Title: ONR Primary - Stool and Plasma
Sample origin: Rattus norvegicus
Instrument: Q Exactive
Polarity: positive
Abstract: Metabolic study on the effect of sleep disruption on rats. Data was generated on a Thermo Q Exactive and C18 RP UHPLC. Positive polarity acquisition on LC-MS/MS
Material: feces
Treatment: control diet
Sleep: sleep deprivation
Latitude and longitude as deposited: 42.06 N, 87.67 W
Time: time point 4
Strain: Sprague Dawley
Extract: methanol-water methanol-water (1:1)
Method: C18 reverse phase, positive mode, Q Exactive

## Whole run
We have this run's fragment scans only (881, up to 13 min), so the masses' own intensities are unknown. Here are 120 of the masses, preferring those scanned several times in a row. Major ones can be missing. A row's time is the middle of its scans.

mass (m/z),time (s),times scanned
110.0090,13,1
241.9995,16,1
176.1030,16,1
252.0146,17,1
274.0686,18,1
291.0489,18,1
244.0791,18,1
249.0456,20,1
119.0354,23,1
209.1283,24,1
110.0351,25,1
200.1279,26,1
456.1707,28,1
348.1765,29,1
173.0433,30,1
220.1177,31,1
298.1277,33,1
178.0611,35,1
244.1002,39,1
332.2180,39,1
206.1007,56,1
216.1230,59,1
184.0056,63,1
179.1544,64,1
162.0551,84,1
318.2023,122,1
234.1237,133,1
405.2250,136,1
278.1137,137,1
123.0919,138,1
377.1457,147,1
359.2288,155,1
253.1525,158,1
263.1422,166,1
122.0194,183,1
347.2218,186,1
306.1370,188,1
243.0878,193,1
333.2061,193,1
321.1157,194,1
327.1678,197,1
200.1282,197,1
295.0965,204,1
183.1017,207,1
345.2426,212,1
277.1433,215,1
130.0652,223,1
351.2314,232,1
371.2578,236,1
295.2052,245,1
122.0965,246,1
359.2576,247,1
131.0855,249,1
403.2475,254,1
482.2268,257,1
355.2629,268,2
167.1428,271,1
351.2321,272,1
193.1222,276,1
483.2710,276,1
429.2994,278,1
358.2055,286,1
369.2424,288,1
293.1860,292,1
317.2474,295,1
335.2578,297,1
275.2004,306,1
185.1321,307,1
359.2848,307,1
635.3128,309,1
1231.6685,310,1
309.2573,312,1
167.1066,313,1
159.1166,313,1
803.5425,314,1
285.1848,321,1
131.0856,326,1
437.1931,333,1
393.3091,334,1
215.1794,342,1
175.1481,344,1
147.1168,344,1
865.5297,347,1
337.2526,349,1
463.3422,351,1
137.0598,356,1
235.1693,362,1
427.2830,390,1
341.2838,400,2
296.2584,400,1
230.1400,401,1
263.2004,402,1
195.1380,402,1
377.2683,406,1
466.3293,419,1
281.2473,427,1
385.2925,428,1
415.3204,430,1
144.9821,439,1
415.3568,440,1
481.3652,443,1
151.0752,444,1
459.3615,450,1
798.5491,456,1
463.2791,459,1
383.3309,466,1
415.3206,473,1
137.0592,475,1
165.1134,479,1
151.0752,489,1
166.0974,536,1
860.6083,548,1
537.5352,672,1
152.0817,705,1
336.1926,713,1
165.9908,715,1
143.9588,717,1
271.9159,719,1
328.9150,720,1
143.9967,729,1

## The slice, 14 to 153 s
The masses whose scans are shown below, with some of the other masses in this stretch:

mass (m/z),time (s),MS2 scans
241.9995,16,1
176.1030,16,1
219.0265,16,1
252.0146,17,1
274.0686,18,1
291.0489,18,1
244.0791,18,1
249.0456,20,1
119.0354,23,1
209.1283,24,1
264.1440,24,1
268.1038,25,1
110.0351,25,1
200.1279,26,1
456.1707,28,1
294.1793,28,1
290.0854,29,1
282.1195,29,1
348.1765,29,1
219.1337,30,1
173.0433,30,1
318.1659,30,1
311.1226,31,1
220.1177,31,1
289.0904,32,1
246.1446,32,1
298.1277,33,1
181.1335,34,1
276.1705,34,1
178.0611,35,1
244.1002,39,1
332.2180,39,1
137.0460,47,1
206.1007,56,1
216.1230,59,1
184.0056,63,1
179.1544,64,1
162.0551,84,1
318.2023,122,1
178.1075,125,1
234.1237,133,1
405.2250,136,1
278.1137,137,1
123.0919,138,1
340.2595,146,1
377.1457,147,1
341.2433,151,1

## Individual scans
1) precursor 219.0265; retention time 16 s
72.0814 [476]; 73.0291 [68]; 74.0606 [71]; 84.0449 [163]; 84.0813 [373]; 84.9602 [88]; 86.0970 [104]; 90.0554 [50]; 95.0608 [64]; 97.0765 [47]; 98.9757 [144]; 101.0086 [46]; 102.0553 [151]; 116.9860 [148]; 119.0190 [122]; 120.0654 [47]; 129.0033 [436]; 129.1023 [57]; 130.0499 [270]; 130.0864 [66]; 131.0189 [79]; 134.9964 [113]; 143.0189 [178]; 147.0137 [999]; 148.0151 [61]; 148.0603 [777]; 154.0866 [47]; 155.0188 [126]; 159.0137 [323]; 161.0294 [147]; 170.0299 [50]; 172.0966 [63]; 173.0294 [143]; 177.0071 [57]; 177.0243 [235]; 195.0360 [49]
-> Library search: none. No formula scored well. Fragments with one fitting formula: 130.0499 C5H8NO3+, 102.0553 C4H8NO2+, 84.0449 C4H6NO+, 74.0606 C3H8NO+, 73.0291 C3H5O2+. Commonly read as 84.0449 (glutamate or glutamine fragment), though other structures fit.

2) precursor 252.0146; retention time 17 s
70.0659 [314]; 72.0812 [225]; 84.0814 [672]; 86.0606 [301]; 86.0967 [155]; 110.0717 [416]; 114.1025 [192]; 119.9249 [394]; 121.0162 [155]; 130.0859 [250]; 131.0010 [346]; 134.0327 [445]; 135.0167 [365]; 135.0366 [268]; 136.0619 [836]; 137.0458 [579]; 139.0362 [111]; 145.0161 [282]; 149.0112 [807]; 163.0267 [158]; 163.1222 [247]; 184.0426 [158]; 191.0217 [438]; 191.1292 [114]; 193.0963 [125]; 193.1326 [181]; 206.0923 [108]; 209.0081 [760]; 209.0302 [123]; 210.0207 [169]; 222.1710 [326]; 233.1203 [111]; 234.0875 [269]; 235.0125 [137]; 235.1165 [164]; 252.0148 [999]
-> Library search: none. No formula scored well. Mass differences fit HNCO to 209.0081.

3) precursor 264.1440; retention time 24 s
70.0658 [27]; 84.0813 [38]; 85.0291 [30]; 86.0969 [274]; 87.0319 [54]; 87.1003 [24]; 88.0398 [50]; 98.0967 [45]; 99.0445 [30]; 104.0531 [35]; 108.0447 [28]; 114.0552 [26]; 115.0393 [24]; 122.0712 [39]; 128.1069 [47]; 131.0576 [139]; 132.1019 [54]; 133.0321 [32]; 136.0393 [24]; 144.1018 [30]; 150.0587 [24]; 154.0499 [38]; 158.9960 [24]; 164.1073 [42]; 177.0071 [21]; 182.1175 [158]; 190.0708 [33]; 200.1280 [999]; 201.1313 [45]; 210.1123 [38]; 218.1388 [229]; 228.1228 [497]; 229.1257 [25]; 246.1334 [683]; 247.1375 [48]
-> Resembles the [M+H]+ spectrum of a known compound (CC(C)(C)C(N)C(=O)OCC(=O)C(O)C(O)C(O)CO, m/z 294.1547); the precursor differs by -CH2O. Likely C11H21NO6, observed as [M+H]+. Treat the relationship as a lead only.
Peak formulas, by exact mass: 84.0813 C5H10N+; 85.0291 C4H5O2+; 86.0969 C5H12N+; 98.0967 C6H12N+; 128.1069 C7H14NO+; 132.1019 C6H14NO2+; 144.1018 C7H14NO2+; 164.1073 C10H14NO+; 182.1175 C10H16NO2+; 200.1280 C10H18NO3+ (CH2O2 + H2O lost); 210.1123 C11H16NO3+ (3 H2O lost); 218.1388 C10H20NO4+ (CH2O2 lost); 228.1228 C11H18NO4+ (2 H2O lost); 246.1334 C11H20NO5+ (H2O lost)

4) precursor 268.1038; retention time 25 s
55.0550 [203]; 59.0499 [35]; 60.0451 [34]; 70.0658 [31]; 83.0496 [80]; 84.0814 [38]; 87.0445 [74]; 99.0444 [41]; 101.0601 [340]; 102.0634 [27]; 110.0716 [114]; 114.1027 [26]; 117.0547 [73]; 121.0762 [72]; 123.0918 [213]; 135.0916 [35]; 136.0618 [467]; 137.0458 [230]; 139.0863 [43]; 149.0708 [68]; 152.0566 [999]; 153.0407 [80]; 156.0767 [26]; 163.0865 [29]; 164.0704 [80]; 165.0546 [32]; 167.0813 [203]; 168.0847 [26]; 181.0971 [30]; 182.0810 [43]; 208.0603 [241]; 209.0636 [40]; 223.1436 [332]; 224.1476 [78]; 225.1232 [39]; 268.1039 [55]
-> Likely formula C10H13N5O4 ([M+H]+, ion C10H14N5O4+).
Peak formulas, by exact mass: 55.0550 C4H7+; 83.0496 C5H7O+; 87.0445 C4H7O2+; 99.0444 C5H7O2+; 101.0601 C5H9O2+; 110.0716 C5H8N3+; 117.0547 C5H9O3+; 121.0762 C7H9N2+; 123.0918 C7H11N2+; 136.0618 C5H6N5+; 137.0458 C5H5N4O+; 139.0863 C7H11N2O+; 149.0708 C8H9N2O+; 152.0566 C5H6N5O+; 153.0407 C5H5N4O2+; 167.0813 C8H11N2O2+; 268.1039 precursor
Structure candidates for C10H13N5O4 [M+H]+, most likely first: 2'-Deoxyguanosine, N=c1nc(O)c2ncn(C3CC(O)C(CO)O3)c2[nH]1 0.48; Nc1nc(=O)c2ncn(C3OC(CO)CC3O)c2[nH]1 0.05; O=c1[nH]c(NC2CC(O)C(CO)O2)nc2nc[nH]c12 0.04; Nc1nc2nn(C3CC(O)C(CO)O3)cc2c(=O)[nH]1 0.04; none of these 0.39

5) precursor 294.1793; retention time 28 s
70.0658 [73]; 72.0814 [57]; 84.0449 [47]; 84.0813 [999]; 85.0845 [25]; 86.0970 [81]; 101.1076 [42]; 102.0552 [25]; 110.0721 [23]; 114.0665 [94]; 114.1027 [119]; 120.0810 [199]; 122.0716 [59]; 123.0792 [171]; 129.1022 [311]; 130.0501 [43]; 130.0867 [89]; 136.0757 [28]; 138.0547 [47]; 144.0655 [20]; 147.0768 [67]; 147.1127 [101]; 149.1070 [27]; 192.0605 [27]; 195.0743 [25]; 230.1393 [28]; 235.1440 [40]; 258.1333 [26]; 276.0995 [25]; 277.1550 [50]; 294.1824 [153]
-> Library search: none. No formula scored well. Fragments with one fitting formula: 147.1127 C6H15N2O2+, 147.0768 C5H11N2O3+, 130.0867 C6H12NO2+, 129.1022 C6H13N2O+, 114.1027 C5H12N3+, 114.0665 C4H8N3O+, 86.0970 C5H12N+, 84.0813 C5H10N+, 72.0814 C4H10N+. Commonly read as 84.0813 (lysine or pipecolate immonium), though other structures fit.

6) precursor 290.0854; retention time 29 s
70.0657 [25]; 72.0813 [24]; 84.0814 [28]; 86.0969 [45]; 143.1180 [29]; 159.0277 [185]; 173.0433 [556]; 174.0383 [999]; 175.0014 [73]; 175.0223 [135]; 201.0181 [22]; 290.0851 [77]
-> Appears at about the same time as scan 4, and together they fit one molecule, C10H13N5O4, as [M+H]+ there and [M+Na]+ here. [M+Na]+ of C10H13N5O4; a weak lead is 2'-Deoxyguanosine, N=c1nc(O)c2ncn(C3CC(O)C(CO)O3)c2[nH]1 or something close to it.
Peak formulas, by exact mass: 159.0277 C5H4N4NaO+; 173.0433 C6H6N4NaO+; 174.0383 C5H5N5NaO+; 175.0223 C5H4N4NaO2+; 290.0851 precursor
Structure candidates for C10H13N5O4 [M+Na]+, most likely first: 2'-Deoxyguanosine, N=c1nc(O)c2ncn(C3CC(O)C(CO)O3)c2[nH]1 0.38; Nc1nc(=O)c2ncn(C3OC(CO)CC3O)c2[nH]1 0.05; Nn1cnc2c(ncn2C2CC(O)C(CO)O2)c1=O 0.05; none of these 0.52

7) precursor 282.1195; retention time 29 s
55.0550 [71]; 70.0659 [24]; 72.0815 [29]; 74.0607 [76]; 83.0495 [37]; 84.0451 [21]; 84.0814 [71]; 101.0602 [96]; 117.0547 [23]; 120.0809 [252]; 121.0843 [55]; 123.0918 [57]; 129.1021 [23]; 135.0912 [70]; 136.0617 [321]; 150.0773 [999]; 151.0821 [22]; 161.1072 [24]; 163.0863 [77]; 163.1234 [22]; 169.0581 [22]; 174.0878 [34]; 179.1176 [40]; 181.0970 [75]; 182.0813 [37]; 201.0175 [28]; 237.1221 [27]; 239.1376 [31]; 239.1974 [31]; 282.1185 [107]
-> Composition C11H16N5O4+; not identified further.
Peak formulas, by exact mass: 55.0550 C4H7+; 74.0607 C3H8NO+; 84.0814 C5H10N+; 101.0602 C5H9O2+; 120.0809 C8H10N+; 123.0918 C7H11N2+; 135.0912 C8H11N2+; 136.0617 C5H6N5+; 150.0773 C6H8N5+; 163.0863 C9H11N2O+; 179.1176 C10H15N2O+; 181.0970 C9H13N2O2+; 282.1185 precursor

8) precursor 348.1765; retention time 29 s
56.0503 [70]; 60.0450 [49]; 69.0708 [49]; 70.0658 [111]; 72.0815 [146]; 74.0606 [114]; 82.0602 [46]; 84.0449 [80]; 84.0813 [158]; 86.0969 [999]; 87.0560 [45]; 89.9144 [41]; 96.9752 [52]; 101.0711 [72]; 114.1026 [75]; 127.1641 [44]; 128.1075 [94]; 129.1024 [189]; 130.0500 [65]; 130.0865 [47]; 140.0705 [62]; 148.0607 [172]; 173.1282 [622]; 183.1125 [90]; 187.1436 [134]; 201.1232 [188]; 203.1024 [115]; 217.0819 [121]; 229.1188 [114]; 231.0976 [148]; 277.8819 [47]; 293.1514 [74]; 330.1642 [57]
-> Likely formula C14H25N3O7 ([M+H]+, ion C14H26N3O7+).
Peak formulas, by exact mass: 56.0503 C3H6N+; 60.0450 C2H6NO+; 69.0708 C5H9+; 70.0658 C4H8N+; 72.0815 C4H10N+; 74.0606 C3H8NO+; 84.0449 C4H6NO+; 84.0813 C5H10N+; 86.0969 C5H12N+; 87.0560 C3H7N2O+; 101.0711 C4H9N2O+; 114.1026 C5H12N3+; 128.1075 C7H14NO+; 129.1024 C6H13N2O+; 130.0500 C5H8NO3+; 130.0865 C6H12NO2+; 140.0705 C7H10NO2+; 148.0607 C5H10NO4+; 173.1282 C8H17N2O2+; 183.1125 C9H15N2O2+; 187.1436 C9H19N2O2+; 201.1232 C9H17N2O3+; 203.1024 C8H15N2O4+; 217.0819 C8H13N2O5+; 229.1188 C10H17N2O4+; 231.0976 C9H15N2O5+
Structure candidates for C14H25N3O7 [M+H]+, most likely first: Leu-Ser-Glu, CC(C)CC(N)C(=O)NC(CO)C(=O)NC(CCC(=O)O)C(=O)O 0.14; none of these 0.86

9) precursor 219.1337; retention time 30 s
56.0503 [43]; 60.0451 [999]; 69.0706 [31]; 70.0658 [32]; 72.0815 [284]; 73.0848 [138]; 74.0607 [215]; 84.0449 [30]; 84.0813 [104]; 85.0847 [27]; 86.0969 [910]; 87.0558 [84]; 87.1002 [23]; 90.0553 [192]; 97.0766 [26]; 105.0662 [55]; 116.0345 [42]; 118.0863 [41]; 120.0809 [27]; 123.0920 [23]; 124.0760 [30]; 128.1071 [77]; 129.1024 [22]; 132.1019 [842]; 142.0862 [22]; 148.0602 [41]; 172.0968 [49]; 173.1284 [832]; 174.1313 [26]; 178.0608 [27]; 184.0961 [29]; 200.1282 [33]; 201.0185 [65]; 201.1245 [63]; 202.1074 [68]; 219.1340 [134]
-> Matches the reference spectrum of Serylleucine. Formula C9H18N2O4, ion [M+H]+, structure C(CC(C)C)(NC(=O)C(N)CO)C(=O)O. Ambiguous: Ser-Ile (CCC(C)C(NC(=O)C(N)CO)C(=O)O) fits too.
Peak formulas, by exact mass: 60.0451 C2H6NO+; 69.0706 C5H9+; 70.0658 C4H8N+; 72.0815 C4H10N+; 74.0607 C3H8NO+; 84.0813 C5H10N+; 86.0969 C5H12N+; 87.0558 C3H7N2O+; 105.0662 C3H9N2O2+; 128.1071 C7H14NO+ (C2H5NO3 lost); 132.1019 C6H14NO2+ (C3H5NO2 lost); 172.0968 C8H14NO3+ (CH5NO lost); 173.1284 C8H17N2O2+ (CH2O2 lost); 201.1245 C9H17N2O3+ (H2O lost); 219.1340 precursor

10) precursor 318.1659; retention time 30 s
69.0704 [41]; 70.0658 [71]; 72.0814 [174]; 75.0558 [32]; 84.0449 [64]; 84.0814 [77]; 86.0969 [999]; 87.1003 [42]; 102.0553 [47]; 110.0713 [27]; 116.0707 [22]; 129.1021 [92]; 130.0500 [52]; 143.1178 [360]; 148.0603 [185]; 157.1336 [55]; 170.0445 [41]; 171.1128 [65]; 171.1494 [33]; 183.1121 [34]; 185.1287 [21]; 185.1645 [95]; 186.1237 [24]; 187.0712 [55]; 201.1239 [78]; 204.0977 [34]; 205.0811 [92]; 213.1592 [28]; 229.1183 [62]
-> Level 3: related to the [M+H]+ ion of Leu-Glu, CC(C)CC(N)C(=O)NC(CCC(=O)O)C(=O)O, with +C2H3NO (+57.0215 Da). Formula C13H23N3O6, [M+H]+. The scaffold is a hypothesis.
Peak formulas, by exact mass: 69.0704 C5H9+; 70.0658 C4H8N+; 72.0814 C4H10N+; 84.0449 C4H6NO+; 84.0814 C5H10N+; 86.0969 C5H12N+; 102.0553 C4H8NO2+; 110.0713 C5H8N3+; 116.0707 C5H10NO2+; 129.1021 C6H13N2O+; 130.0500 C5H8NO3+; 143.1178 C7H15N2O+; 148.0603 C5H10NO4+; 171.1128 C8H15N2O2+; 186.1237 C8H16N3O2+; 187.0712 C7H11N2O4+; 204.0977 C7H14N3O4+

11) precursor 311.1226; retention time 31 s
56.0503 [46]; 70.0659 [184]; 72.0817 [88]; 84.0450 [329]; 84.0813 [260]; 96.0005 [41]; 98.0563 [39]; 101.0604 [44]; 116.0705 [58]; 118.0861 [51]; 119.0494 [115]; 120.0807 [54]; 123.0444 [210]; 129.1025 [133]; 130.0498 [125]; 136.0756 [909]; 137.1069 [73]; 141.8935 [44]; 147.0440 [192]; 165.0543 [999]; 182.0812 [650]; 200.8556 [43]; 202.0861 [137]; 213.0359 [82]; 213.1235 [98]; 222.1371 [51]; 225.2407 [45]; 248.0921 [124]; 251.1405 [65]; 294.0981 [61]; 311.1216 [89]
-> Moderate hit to Glutamyltyrosine, NC(CCC(O)=NC(Cc1ccc(O)cc1)C(=O)O)C(=O)O; C14H18N2O6 as [M+H]+. The formula is firmer than the structure.
Peak formulas, by exact mass: 84.0450 C4H6NO+; 119.0494 C8H7O+; 123.0444 C7H7O2+; 130.0498 C5H8NO3+; 136.0756 C8H10NO+; 147.0440 C9H7O2+; 165.0543 C9H9O3+; 182.0812 C9H12NO3+; 202.0861 C12H12NO2+; 248.0921 C13H14NO4+ (CH5NO2 lost); 294.0981 C14H16NO6+ (NH3 lost); 311.1216 precursor

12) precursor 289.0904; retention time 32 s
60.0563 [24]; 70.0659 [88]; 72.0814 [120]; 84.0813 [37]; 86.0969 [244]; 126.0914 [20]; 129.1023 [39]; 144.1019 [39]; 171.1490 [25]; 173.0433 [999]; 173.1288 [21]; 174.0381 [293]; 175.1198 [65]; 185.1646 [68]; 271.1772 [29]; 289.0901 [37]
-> Likely formula C11H14N4O4 ([M+Na]+, ion C11H14N4NaO4+).
Peak formulas, by exact mass: 70.0659 C4H8N+; 72.0814 C4H10N+; 86.0969 C5H12N+; 173.0433 C6H6N4NaO+; 174.0381 C4H6N4O4+•; 289.0901 precursor

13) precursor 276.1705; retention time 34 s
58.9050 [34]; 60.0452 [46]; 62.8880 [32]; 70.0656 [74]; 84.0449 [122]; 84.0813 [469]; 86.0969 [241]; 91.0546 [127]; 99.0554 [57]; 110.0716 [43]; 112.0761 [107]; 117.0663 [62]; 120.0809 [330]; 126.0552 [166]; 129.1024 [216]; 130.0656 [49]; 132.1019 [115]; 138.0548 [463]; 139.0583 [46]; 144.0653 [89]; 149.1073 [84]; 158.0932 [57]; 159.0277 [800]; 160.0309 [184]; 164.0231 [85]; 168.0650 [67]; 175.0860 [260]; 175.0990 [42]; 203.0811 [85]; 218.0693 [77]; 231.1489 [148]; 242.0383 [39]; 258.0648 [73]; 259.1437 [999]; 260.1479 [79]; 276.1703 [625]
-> Best ion formula, uncertain: C15H22N3O2+. This ion alone may not settle the call.
Peak formulas, by exact mass: 60.0452 C2H6NO+; 70.0656 C4H8N+; 84.0449 C4H6NO+; 84.0813 C5H10N+; 86.0969 C5H12N+; 91.0546 C7H7+; 99.0554 C4H7N2O+; 110.0716 C5H8N3+; 112.0761 C6H10NO+; 117.0663 C4H9N2O2+; 120.0809 C8H10N+; 126.0552 C6H8NO2+; 129.1024 C6H13N2O+; 130.0656 C9H8N+; 132.1019 C6H14NO2+; 138.0548 C7H8NO2+; 149.1073 C9H13N2+; 158.0932 C6H12N3O2+; 175.0860 C10H11N2O+; 203.0811 C11H11N2O2+ (C4H11N lost); 231.1489 C14H19N2O+ (CH3NO lost); 259.1437 C15H19N2O2+ (NH3 lost); 276.1703 precursor

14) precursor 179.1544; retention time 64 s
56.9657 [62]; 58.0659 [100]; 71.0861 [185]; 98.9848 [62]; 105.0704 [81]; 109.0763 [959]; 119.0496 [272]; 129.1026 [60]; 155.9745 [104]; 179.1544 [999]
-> Composition C11H19N2+; not identified further.
Peak formulas, by exact mass: 58.0659 C3H8N+; 71.0861 C5H11+; 105.0704 C8H9+ (C3H10N2 lost); 109.0763 C6H9N2+ (C5H10 lost); 179.1544 precursor

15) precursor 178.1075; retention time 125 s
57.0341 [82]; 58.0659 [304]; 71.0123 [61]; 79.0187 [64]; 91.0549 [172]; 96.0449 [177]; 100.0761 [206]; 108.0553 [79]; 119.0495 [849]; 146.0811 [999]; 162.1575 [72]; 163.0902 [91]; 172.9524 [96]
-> Composition C7H16NO4+; not identified further.
Peak formulas, by exact mass: 57.0341 C3H5O+; 58.0659 C3H8N+; 71.0123 C3H3O2+; 79.0187 C5H3O+; 96.0449 C5H6NO+; 100.0761 C5H10NO+ (C2H6O3 lost); 146.0811 C6H12NO3+ (CH4O lost)

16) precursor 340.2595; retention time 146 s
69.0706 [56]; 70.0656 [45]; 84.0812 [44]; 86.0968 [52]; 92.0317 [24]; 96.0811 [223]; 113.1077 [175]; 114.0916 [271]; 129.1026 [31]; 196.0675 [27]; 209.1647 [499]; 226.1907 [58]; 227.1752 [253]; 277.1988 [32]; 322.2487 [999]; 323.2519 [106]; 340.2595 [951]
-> Likely O=C1CCCCCNC(=O)CCCCCNC(=O)CCCCCN1 (C18H33N3O3, [M+H]+).
Peak formulas, by exact mass: 69.0706 C5H9+; 70.0656 C4H8N+; 84.0812 C5H10N+; 86.0968 C5H12N+; 96.0811 C6H10N+; 113.1077 C6H13N2+; 114.0916 C6H12NO+; 209.1647 C12H21N2O+; 226.1907 C12H24N3O+; 227.1752 C12H23N2O2+; 322.2487 C18H32N3O2+ (H2O lost); 340.2595 precursor
Structure candidates for C18H33N3O3 [M+H]+, most likely first: O=C1CCCCCNC(=O)CCCCCNC(=O)CCCCCN1 0.74; none of these 0.26

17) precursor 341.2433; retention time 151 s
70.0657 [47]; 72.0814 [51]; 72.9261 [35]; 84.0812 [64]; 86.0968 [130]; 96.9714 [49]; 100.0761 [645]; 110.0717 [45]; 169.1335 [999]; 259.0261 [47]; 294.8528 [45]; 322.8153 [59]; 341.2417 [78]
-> Composition C18H33N2O4+; not identified further.
Peak formulas, by exact mass: 70.0657 C4H8N+; 72.0814 C4H10N+; 84.0812 C5H10N+; 86.0968 C5H12N+; 100.0761 C5H10NO+; 169.1335 C9H17N2O+; 341.2417 precursor

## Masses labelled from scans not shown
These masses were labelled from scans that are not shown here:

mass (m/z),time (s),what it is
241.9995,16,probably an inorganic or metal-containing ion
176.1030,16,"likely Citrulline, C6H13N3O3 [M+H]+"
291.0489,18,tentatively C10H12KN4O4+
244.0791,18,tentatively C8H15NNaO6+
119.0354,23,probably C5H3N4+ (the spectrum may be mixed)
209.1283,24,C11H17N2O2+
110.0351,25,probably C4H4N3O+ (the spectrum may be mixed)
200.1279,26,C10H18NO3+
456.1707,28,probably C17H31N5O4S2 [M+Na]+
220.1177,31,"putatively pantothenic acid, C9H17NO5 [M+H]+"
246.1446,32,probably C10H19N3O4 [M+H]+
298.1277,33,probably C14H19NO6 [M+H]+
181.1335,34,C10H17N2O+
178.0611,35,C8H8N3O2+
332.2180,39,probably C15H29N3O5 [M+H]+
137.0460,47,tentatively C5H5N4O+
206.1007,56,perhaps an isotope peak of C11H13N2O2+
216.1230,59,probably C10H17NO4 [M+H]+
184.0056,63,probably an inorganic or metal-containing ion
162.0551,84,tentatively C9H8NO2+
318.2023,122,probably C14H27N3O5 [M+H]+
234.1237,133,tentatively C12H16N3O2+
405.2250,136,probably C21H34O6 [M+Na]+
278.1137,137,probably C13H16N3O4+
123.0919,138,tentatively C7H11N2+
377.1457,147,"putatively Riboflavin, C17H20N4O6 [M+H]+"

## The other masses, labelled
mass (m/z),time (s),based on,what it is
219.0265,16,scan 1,unknown
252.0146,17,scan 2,unknown
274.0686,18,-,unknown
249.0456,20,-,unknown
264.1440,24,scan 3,probably C11H21NO6 [M+H]+
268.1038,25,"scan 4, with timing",probably [M+H]+ of the molecule that gives 290.0854 (tentatively 2'-Deoxyguanosine or an isomer)
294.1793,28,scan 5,unknown
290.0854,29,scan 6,"tentatively 2'-Deoxyguanosine or an isomer, C10H13N5O4 [M+Na]+"
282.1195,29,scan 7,C11H16N5O4+
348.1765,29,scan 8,probably C14H25N3O7 [M+H]+
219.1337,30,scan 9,"putatively Serylleucine or an isomer, C9H18N2O4 [M+H]+"
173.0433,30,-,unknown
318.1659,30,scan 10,probably C13H23N3O6 [M+H]+
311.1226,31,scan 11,"tentatively Glutamyltyrosine or an isomer, C14H18N2O6 [M+H]+"
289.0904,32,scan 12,probably C11H14N4O4 [M+Na]+
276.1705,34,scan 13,tentatively C15H22N3O2+
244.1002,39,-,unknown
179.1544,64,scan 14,C11H19N2+
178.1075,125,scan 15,C7H16NO4+
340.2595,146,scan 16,"likely O=C1CCCCCNC(=O)CCCCCNC(=O)CCCCCN1, C18H33N3O3 [M+H]+, usually a lab contaminant"
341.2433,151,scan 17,C18H33N2O4+

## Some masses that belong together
- At 29 s, 2 masses probably come from one molecule, tentatively 2'-Deoxyguanosine or an isomer (C10H13N5O4): 290.0854 [M+Na]+ and 268.1038 [M+H]+.